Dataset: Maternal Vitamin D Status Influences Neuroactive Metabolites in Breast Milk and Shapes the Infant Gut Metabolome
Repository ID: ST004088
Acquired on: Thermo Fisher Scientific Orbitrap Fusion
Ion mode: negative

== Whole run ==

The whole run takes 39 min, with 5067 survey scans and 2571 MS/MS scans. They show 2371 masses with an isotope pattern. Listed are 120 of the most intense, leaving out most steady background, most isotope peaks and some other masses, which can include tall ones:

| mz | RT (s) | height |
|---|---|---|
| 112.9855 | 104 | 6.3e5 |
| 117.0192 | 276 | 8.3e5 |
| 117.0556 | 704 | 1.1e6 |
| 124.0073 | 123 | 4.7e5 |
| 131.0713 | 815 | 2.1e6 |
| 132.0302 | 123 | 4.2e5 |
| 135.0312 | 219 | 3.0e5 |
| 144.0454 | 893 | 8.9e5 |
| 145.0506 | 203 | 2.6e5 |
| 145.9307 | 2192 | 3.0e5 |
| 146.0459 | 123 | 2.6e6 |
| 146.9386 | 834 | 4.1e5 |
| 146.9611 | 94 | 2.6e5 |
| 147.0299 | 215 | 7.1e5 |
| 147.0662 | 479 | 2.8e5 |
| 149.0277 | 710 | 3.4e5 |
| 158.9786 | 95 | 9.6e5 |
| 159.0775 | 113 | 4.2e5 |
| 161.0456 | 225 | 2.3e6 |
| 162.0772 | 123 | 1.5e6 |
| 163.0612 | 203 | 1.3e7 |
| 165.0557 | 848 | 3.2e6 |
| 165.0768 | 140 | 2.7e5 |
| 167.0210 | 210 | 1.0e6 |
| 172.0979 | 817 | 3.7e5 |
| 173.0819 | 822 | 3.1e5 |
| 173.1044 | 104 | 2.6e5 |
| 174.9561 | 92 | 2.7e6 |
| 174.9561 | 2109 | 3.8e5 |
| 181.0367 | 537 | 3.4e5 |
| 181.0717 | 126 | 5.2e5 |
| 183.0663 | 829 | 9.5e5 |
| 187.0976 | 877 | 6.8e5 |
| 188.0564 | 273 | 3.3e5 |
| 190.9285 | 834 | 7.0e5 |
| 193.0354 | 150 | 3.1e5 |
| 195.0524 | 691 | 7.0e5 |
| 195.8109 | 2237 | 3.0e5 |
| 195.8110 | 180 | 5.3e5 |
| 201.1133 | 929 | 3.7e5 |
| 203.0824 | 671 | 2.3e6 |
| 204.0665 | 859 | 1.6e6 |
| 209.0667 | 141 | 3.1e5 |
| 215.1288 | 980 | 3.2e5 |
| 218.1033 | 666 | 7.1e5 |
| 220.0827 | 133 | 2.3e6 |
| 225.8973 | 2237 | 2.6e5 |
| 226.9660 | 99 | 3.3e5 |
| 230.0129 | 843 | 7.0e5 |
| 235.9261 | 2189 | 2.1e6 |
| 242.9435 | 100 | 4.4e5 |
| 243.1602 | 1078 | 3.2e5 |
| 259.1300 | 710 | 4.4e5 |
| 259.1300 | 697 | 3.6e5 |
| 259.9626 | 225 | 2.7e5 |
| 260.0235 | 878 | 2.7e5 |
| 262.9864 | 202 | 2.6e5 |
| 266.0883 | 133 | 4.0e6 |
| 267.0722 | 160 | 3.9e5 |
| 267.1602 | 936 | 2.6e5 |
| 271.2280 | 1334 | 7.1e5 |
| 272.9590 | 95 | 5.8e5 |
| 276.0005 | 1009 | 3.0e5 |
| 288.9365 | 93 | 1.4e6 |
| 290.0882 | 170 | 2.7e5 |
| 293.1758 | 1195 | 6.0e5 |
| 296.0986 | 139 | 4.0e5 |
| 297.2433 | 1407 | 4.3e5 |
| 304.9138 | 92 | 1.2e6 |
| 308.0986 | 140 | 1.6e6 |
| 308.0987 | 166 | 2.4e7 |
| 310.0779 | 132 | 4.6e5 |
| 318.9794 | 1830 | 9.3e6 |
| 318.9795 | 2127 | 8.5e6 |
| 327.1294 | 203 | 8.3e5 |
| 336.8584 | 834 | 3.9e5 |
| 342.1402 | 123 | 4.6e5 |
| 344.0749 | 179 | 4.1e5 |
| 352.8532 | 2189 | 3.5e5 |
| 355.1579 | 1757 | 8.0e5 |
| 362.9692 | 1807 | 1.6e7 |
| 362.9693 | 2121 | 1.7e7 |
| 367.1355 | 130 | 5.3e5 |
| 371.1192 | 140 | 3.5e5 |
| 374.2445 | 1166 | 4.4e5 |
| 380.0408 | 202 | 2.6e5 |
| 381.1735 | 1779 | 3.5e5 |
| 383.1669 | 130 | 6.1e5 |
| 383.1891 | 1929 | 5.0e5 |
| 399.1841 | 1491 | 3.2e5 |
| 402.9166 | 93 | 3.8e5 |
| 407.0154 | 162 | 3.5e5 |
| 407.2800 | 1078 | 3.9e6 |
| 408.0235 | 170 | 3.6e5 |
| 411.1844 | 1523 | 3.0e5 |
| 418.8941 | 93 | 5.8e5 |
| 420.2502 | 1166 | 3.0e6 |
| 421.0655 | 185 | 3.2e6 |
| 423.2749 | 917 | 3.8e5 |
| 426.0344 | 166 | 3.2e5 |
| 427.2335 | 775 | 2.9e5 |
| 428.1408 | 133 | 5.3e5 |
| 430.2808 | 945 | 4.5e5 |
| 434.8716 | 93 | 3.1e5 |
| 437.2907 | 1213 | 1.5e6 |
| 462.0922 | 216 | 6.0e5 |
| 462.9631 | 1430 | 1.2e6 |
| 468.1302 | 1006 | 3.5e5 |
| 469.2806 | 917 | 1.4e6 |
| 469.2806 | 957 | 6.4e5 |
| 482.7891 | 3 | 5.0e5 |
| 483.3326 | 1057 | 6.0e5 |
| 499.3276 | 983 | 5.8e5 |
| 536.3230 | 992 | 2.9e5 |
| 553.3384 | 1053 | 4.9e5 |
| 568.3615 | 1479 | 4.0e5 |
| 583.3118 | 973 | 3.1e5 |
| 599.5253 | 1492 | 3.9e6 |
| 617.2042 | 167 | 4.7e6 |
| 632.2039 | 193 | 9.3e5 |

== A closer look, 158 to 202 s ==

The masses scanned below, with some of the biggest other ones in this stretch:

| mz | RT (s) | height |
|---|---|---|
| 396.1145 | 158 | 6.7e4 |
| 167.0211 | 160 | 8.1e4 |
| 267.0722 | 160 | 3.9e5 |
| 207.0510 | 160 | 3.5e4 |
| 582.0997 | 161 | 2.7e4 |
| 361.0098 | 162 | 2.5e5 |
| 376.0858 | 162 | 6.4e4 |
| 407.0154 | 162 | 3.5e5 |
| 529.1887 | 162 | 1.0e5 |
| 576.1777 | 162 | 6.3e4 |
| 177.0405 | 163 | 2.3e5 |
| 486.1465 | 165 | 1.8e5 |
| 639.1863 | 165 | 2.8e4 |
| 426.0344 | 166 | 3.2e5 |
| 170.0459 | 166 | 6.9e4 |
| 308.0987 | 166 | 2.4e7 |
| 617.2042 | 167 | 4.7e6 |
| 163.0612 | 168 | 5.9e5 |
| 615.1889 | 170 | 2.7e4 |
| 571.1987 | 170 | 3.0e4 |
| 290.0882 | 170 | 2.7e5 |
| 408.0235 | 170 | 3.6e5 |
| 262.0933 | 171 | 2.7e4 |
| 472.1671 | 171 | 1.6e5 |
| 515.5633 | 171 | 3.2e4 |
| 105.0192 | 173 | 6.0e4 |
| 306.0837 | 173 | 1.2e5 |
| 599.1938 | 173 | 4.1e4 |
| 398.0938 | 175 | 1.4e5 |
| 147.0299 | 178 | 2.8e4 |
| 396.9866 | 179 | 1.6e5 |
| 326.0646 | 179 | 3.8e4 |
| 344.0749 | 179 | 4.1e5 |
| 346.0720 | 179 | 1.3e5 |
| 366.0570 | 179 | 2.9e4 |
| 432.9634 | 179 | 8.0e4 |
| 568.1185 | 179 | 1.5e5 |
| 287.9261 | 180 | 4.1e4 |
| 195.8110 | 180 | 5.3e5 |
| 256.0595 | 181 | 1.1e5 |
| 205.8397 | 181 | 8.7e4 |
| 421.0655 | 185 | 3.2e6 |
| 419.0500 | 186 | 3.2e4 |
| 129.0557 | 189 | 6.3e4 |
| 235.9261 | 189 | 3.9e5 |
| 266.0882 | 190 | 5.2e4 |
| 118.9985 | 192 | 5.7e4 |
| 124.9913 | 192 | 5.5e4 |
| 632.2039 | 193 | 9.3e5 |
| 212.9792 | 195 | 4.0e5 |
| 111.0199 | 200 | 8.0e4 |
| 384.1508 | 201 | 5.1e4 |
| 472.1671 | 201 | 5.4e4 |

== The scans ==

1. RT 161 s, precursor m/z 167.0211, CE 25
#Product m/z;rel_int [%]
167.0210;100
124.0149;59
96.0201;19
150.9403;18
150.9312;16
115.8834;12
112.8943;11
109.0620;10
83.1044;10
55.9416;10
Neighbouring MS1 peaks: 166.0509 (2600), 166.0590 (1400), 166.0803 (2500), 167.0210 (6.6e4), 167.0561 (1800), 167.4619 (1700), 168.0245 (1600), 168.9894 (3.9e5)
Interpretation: Tentatively Uric acid, O=c1[nH]c(=O)c2[nH]c(O)nc2[nH]1 (C5H4N4O3, [M-H]-).

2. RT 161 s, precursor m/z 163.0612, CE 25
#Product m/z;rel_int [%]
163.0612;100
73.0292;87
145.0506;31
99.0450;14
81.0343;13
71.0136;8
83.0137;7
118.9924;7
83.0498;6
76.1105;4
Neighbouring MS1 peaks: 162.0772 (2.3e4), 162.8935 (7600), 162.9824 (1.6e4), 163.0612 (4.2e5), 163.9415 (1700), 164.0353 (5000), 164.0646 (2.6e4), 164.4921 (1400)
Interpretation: Ion formula C6H11O5-; adduct and structure open. (p = 1.00).
Fragment ions:
  m/z 71.0136 C3H3O2- (C3H8O3 lost)
  m/z 73.0292 C3H5O2- (C3H6O3 lost)
  m/z 81.0343 C5H5O-
  m/z 83.0137 C4H3O2-
  m/z 83.0498 C5H7O- (CH4O4 lost)
  m/z 99.0450 C5H7O2- (CH2O2 + H2O lost)
  m/z 145.0506 C6H9O4- (H2O lost)
  m/z 163.0612 C6H11O5- (precursor)

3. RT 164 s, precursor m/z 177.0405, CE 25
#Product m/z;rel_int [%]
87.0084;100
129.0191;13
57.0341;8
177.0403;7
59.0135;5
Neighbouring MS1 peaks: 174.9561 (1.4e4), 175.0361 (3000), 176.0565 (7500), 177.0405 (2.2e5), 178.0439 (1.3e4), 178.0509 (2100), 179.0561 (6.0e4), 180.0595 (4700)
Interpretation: C6H10O6, seen as [M-H]-. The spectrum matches 2-keto-3-deoxy-d-gluconic acid, O=C(O)C(=O)CC(O)C(O)CO (MSI level 2). Compound class: Organic acids and derivatives > Keto acids and derivatives.
Fragment ions:
  m/z 57.0341 C3H5O-
  m/z 59.0135 C2H3O2- acetate or sugar cross-ring ion
  m/z 87.0084 C3H3O3- (C3H6O3 lost)
  m/z 129.0191 C5H5O4- (CH4O2 lost)
  m/z 177.0403 C6H9O6- (precursor)

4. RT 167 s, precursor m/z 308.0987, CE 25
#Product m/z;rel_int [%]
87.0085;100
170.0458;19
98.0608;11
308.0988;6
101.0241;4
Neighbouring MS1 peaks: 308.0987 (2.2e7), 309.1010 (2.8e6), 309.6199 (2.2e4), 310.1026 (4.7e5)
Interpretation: N-acetylneuraminate, C11H19NO9, [M-H]-, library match (level 2). SMILES CC(=O)NC1C(O)CC(O)(C(=O)O)OC1C(O)C(O)CO Alternative with the same formula: Aceneuramic acid (CC(=O)NC(C(O)CC(=O)C(=O)O)C(O)C(O)C(O)CO). Compound class: Organic oxygen compounds > Organooxygen compounds.
Fragment ions:
  m/z 87.0085 C3H3O3-
  m/z 98.0608 C5H8NO-
  m/z 101.0241 C4H5O3-
  m/z 170.0458 C7H8NO4-
  m/z 308.0988 C11H18NO9- (precursor)

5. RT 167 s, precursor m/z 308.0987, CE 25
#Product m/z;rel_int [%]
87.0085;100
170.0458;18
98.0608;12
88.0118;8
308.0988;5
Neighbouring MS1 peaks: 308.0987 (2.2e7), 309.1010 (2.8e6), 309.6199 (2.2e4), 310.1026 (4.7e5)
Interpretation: N-acetylneuraminate, C11H19NO9, [M-H]-, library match (level 2). SMILES CC(=O)NC1C(O)CC(O)(C(=O)O)OC1C(O)C(O)CO Could also be Aceneuramic acid (CC(=O)NC(C(O)CC(=O)C(=O)O)C(O)C(O)C(O)CO). Compound class: Organic oxygen compounds > Organooxygen compounds.
Fragment ions:
  m/z 87.0085 C3H3O3-
  m/z 98.0608 C5H8NO-
  m/z 170.0458 C7H8NO4-
  m/z 308.0988 C11H18NO9- (precursor)

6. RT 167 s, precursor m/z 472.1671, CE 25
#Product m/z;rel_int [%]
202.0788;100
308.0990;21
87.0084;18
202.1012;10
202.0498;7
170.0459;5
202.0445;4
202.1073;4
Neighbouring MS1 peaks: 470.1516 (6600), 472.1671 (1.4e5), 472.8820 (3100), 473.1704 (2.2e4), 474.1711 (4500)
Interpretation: Candidate ion formulas, none certain: C20H31N3O6PS-, score 0.63. If right, neutral C20H32N3O6PS, [M-H]-. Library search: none.

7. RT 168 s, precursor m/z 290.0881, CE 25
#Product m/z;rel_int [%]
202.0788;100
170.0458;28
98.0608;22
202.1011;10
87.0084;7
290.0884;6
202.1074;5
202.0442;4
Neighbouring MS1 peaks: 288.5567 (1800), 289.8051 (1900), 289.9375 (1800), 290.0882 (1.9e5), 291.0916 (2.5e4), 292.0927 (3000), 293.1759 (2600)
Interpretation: Ion formula C11H16NO8-; adduct and structure open. Another ion of the same compound would help confirm this. Much of the strong signal is not assigned to this ion.

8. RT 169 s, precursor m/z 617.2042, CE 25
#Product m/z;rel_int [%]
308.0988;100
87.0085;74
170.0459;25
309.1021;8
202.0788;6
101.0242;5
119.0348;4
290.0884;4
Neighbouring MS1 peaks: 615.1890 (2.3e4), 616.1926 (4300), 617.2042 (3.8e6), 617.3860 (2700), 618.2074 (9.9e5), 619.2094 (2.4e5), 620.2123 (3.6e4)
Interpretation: Appears at about the same time as scan 4, and together they fit one molecule, C11H19NO9, as [M-H]- there and [2M-H]- here. That would make the ion C22H37N2O18-.
Fragment ions:
  m/z 87.0085 C3H3O3-
  m/z 101.0242 C4H5O3-
  m/z 119.0348 C4H7O4-
  m/z 170.0459 C7H8NO4-
  m/z 290.0884 C11H16NO8-
  m/z 308.0988 C11H18NO9-

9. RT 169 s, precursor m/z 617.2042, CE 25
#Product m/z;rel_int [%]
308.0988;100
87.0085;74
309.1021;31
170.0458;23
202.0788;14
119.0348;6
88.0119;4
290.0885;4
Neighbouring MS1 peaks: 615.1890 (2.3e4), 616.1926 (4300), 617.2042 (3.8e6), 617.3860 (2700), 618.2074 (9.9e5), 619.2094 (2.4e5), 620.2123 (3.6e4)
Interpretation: Elutes with scan 4, and together they fit one molecule, C11H19NO9, as [M-H]- there and [2M-H]- here. The ion is then C22H37N2O18-.
Fragment ions:
  m/z 87.0085 C3H3O3-
  m/z 119.0348 C4H7O4-
  m/z 170.0458 C7H8NO4-
  m/z 290.0885 C11H16NO8-
  m/z 308.0988 C11H18NO9-

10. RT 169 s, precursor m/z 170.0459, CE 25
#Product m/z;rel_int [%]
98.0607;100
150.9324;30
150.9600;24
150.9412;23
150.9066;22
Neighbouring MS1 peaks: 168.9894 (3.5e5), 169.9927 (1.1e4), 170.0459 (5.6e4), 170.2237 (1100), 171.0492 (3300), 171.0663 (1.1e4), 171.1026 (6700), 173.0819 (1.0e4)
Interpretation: Comes out with scan 4, which has this ion among its fragments, so it may be a piece formed before the scan. Going by this scan only: Ion formula C7H8NO4-; adduct and structure open. Possibly formed in the source. (p = 0.96).
Fragment ions:
  m/z 98.0607 C5H8NO- (C2O3 lost)

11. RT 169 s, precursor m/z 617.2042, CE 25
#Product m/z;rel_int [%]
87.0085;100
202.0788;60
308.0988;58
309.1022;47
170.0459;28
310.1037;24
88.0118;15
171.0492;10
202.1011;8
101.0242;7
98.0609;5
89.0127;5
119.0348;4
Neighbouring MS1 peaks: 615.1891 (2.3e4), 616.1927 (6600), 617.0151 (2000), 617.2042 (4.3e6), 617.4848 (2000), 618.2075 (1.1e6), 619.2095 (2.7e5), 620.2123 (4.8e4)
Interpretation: Comes out with scan 4, and the two masses fit one molecule, C11H19NO9, as [M-H]- there and [2M-H]- here. So this ion is probably C22H37N2O18-.
Fragment ions:
  m/z 87.0085 C3H3O3-
  m/z 98.0609 C5H8NO-
  m/z 101.0242 C4H5O3-
  m/z 119.0348 C4H7O4-
  m/z 170.0459 C7H8NO4-
  m/z 308.0988 C11H18NO9-
  m/z 309.1022 C21H13N2O-
  m/z 310.1037 C15H18O7-•

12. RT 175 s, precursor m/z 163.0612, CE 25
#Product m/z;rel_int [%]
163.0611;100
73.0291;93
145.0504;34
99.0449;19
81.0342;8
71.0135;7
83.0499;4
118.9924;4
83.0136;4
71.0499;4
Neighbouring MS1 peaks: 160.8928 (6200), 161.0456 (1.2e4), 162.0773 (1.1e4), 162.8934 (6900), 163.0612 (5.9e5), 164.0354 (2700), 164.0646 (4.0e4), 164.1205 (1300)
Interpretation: Ion formula C6H11O5-; adduct and structure open. (p = 1.00).
Fragment ions:
  m/z 71.0135 C3H3O2- (C3H8O3 lost)
  m/z 71.0499 C4H7O- (C2H4O4 lost)
  m/z 73.0291 C3H5O2- (C3H6O3 lost)
  m/z 81.0342 C5H5O-
  m/z 83.0136 C4H3O2-
  m/z 83.0499 C5H7O- (CH4O4 lost)
  m/z 99.0449 C5H7O2- (CH2O2 + H2O lost)
  m/z 145.0504 C6H9O4- (H2O lost)
  m/z 163.0611 C6H11O5- (precursor)

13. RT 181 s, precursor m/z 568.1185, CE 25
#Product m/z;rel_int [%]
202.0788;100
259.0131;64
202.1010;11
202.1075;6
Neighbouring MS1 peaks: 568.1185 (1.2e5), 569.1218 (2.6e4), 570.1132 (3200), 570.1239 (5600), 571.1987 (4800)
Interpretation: Candidate ion formulas, none certain: C30H22N3O7S-, score 0.31. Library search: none.

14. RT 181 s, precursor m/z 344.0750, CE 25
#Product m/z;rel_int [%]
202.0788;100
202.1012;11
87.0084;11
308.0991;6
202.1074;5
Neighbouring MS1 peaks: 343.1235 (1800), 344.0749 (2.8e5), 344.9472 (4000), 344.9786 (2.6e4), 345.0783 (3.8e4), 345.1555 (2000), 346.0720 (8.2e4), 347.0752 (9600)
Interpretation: Ion formula probably C11H19ClNO9-. Another ion of the same compound would help confirm this. Much of the strong signal is not assigned to this ion.

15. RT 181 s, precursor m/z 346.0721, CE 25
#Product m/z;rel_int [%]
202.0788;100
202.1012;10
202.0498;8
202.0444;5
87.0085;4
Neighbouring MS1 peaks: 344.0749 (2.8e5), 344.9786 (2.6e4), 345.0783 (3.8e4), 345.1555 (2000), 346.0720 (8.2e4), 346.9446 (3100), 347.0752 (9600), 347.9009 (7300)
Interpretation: Candidate ion formulas, none certain: C20H12NO5-, score 0.85. If right, neutral C20H13NO5, [M-H]-. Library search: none.

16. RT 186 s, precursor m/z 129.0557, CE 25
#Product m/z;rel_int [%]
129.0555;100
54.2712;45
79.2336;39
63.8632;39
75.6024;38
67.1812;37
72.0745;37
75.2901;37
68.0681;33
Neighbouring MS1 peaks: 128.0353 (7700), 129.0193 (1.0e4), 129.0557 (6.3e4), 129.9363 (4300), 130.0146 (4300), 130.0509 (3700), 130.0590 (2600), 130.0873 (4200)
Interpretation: Ion formula C6H9O3-; adduct and structure open. This scan alone may not settle the call. Much of the strong signal is not assigned to this ion.

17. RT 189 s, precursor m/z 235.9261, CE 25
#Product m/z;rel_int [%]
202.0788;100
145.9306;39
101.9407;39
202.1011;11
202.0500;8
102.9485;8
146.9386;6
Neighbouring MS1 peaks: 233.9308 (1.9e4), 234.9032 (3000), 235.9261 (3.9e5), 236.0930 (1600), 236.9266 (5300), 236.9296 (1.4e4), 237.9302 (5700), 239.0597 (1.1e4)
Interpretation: Likely inorganic or metal-containing ion. (p = 0.80)

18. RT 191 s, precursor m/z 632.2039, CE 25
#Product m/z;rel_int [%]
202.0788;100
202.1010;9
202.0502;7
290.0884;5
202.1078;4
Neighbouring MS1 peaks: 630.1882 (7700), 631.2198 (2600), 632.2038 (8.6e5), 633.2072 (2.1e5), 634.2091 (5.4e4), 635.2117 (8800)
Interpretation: [M-H]- of C23H39NO19; probably Glycan 3'-Sialyllactose, CC(=O)NC1C(O)CC(OC2C(O)C(CO)OC(OC3C(CO)OC(O)C(O)C3O)C2O)(C(=O)O)OC1C(O)C(O)CO or a near isomer. (p = 0.81).
Fragment ions:
  m/z 202.0502 C11H8NO3-
  m/z 290.0884 C11H16NO8-
Chance of each structure for C23H39NO19 [M-H]-:
  Glycan 3'-Sialyllactose, CC(=O)NC1C(O)CC(OC2C(O)C(CO)OC(OC3C(CO)OC(O)C(O)C3O)C2O)(C(=O)O)OC1C(O)C(O)CO, p=0.28
  Glycan 6'-Sialyllactose, CC(=O)NC1C(O)CC(OCC2OC(OC3C(CO)OC(O)C(O)C3O)C(O)C(O)C2O)(C(=O)O)OC1C(O)C(O)CO, p=0.18
  CC(=O)NC1C(O)CC(OC2C(CO)OC(OC3C(CO)OC(O)C(O)C3O)C(O)C2O)(C(=O)O)OC1C(O)C(O)CO, p=0.18
  CC(=O)NC1C(O)CC(OCC2OC(OC(C(O)CO)C(O)C(O)C=O)C(O)C(O)C2O)(C(=O)O)OC1C(O)C(O)CO, p=0.14
  CC(=O)NC1C(O)CC(OCC2OC(O)C(O)C(O)C2OC2OC(CO)C(O)C(O)C2O)(C(=O)O)OC1C(O)C(O)CO, p=0.05
  something else, p=0.17

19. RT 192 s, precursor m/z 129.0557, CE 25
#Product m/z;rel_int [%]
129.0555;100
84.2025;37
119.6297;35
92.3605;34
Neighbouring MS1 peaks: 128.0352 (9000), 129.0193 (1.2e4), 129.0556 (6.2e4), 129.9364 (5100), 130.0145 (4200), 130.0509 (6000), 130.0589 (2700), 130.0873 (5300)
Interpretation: Ion formula C6H9O3-; adduct and structure open. This scan alone may not settle the call.

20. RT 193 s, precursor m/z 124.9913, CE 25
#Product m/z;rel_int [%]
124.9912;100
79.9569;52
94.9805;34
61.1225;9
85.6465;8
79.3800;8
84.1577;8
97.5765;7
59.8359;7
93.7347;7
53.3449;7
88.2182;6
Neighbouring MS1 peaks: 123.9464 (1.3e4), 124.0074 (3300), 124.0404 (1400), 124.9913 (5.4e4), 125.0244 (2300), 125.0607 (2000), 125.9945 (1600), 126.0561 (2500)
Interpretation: [M-H]- of C2H6O4S, probably Isethionic acid, O=S(=O)(O)CCO. (p = 0.88). Likely class: Organic sulfonic acids and derivatives.
Fragment ions:
  m/z 94.9805 CH3O3S- (CH2O lost)
  m/z 124.9912 C2H5O4S- (precursor)
Chance of each structure for C2H6O4S [M-H]-:
  Isethionic acid, O=S(=O)(O)CCO, p=0.88
  something else, p=0.12

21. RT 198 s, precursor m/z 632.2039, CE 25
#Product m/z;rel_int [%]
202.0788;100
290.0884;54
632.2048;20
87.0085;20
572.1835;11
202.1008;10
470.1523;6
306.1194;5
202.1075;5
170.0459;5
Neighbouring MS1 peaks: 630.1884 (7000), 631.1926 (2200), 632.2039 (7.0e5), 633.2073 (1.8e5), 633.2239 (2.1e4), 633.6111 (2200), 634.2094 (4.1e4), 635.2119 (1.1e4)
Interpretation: Ion formula C23H38NO19-; adduct and structure open. (p = 1.00).
Fragment ions:
  m/z 87.0085 C3H3O3-
  m/z 170.0459 C7H8NO4-
  m/z 290.0884 C11H16NO8-
  m/z 306.1194 C12H20NO8-
  m/z 572.1835 C21H34NO17- (C2H4O2 lost)
  m/z 632.2048 C23H38NO19- (precursor)

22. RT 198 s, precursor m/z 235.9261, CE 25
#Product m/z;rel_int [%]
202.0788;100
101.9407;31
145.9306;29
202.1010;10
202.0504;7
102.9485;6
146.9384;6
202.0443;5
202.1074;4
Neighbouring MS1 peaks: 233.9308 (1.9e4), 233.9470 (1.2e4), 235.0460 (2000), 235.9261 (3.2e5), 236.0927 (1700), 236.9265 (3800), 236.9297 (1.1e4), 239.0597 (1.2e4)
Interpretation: Likely inorganic or metal-containing ion. (p = 0.80)

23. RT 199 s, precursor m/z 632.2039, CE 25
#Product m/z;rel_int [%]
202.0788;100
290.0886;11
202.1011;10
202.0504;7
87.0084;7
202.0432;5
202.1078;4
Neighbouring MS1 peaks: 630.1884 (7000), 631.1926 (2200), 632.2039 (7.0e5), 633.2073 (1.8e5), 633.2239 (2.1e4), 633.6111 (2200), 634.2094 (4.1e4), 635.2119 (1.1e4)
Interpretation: [M-H]- of C23H39NO19; probably Glycan 3'-Sialyllactose, CC(=O)NC1C(O)CC(OC2C(O)C(CO)OC(OC3C(CO)OC(O)C(O)C3O)C2O)(C(=O)O)OC1C(O)C(O)CO or a near isomer. (p = 0.83).
Fragment ions:
  m/z 87.0084 C3H3O3-
  m/z 202.0504 C11H8NO3-
Chance of each structure for C23H39NO19 [M-H]-:
  Glycan 3'-Sialyllactose, CC(=O)NC1C(O)CC(OC2C(O)C(CO)OC(OC3C(CO)OC(O)C(O)C3O)C2O)(C(=O)O)OC1C(O)C(O)CO, p=0.28
  Glycan 6'-Sialyllactose, CC(=O)NC1C(O)CC(OCC2OC(OC3C(CO)OC(O)C(O)C3O)C(O)C(O)C2O)(C(=O)O)OC1C(O)C(O)CO, p=0.18
  CC(=O)NC1C(O)CC(OC2C(CO)OC(OC3C(CO)OC(O)C(O)C3O)C(O)C2O)(C(=O)O)OC1C(O)C(O)CO, p=0.18
  CC(=O)NC1C(O)CC(OCC2OC(OC(C(O)CO)C(O)C(O)C=O)C(O)C(O)C2O)(C(=O)O)OC1C(O)C(O)CO, p=0.14
  CC(=O)NC1C(O)CC(OCC2OC(O)C(O)C(O)C2OC2OC(CO)C(O)C(O)C2O)(C(=O)O)OC1C(O)C(O)CO, p=0.05
  something else, p=0.17

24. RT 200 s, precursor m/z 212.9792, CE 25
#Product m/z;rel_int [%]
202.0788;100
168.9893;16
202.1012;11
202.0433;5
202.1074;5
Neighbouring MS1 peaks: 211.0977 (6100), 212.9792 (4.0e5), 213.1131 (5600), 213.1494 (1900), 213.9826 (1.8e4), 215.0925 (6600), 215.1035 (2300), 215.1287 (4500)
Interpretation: Ion formula C4F7O2-; adduct and structure open. Much of the strong signal is not assigned to this ion.

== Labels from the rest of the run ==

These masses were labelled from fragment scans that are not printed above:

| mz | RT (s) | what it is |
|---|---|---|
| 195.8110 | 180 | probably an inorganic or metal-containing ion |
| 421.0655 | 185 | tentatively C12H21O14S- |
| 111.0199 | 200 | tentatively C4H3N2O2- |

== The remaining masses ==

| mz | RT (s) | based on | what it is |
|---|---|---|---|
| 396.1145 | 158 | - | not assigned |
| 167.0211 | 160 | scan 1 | tentatively Uric acid, C5H4N4O3 [M-H]- |
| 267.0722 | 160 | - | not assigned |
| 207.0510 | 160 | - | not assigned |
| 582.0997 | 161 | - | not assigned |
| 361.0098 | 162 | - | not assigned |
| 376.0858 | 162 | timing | probably [M-H+HCOONa]- of the molecule that gives 308.0987 (putatively N-acetylneuraminate or an isomer) |
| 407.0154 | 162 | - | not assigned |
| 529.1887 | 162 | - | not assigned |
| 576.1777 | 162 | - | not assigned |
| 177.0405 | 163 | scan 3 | putatively 2-keto-3-deoxy-d-gluconic acid, C6H10O6 [M-H]- |
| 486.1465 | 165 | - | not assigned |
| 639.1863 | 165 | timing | probably [2M+Na-2H]- of the molecule that gives 308.0987 (putatively N-acetylneuraminate or an isomer) |
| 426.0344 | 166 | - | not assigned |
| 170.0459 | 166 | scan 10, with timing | C7H8NO4-, probably an in-source fragment of the molecule that gives 308.0987 (putatively N-acetylneuraminate or an isomer) |
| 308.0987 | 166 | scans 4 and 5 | putatively N-acetylneuraminate or an isomer, C11H19NO9 [M-H]- |
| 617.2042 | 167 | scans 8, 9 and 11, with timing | probably [2M-H]- of the molecule that gives 308.0987 (putatively N-acetylneuraminate or an isomer) |
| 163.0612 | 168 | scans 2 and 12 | C6H11O5- |
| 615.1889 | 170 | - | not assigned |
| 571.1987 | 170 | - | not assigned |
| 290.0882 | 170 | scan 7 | probably C11H16NO8- (the spectrum may be mixed) |
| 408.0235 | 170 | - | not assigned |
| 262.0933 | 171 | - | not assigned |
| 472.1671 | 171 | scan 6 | not assigned |
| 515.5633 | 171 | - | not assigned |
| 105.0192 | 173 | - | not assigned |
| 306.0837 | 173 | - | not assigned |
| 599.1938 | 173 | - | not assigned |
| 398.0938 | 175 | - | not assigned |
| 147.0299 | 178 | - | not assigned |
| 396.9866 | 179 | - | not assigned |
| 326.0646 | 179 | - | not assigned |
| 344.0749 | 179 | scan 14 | tentatively C11H19ClNO9- (the spectrum may be mixed) |
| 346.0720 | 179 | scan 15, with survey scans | probably an isotope peak of 344.0749 |
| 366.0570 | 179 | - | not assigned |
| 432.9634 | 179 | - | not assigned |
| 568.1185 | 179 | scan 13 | not assigned |
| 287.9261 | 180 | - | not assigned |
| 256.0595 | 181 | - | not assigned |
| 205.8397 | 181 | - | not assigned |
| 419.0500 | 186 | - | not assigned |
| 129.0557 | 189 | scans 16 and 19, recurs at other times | probably C6H9O3- (the spectrum may be mixed) (perhaps background, or a peak's tail) |
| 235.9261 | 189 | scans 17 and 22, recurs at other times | probably an inorganic or metal-containing ion (perhaps background, or a peak's tail) |
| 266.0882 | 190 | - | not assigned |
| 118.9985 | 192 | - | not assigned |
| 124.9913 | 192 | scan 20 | likely Isethionic acid, C2H6O4S [M-H]- |
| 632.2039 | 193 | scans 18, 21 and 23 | likely Glycan 3'-Sialyllactose or an isomer, C23H39NO19 [M-H]- |
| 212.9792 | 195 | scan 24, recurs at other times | probably C4F7O2- (the spectrum may be mixed) (perhaps background, or a peak's tail) |
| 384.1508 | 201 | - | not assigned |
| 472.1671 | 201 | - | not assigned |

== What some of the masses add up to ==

- At 166 s, 5 masses probably come from one molecule, putatively N-acetylneuraminate or an isomer (C11H19NO9): 308.0987 [M-H]-, 376.0858 [M-H+HCOONa]-, 617.2042 [2M-H]-, 639.1863 [2M+Na-2H]- and 170.0459 fragment.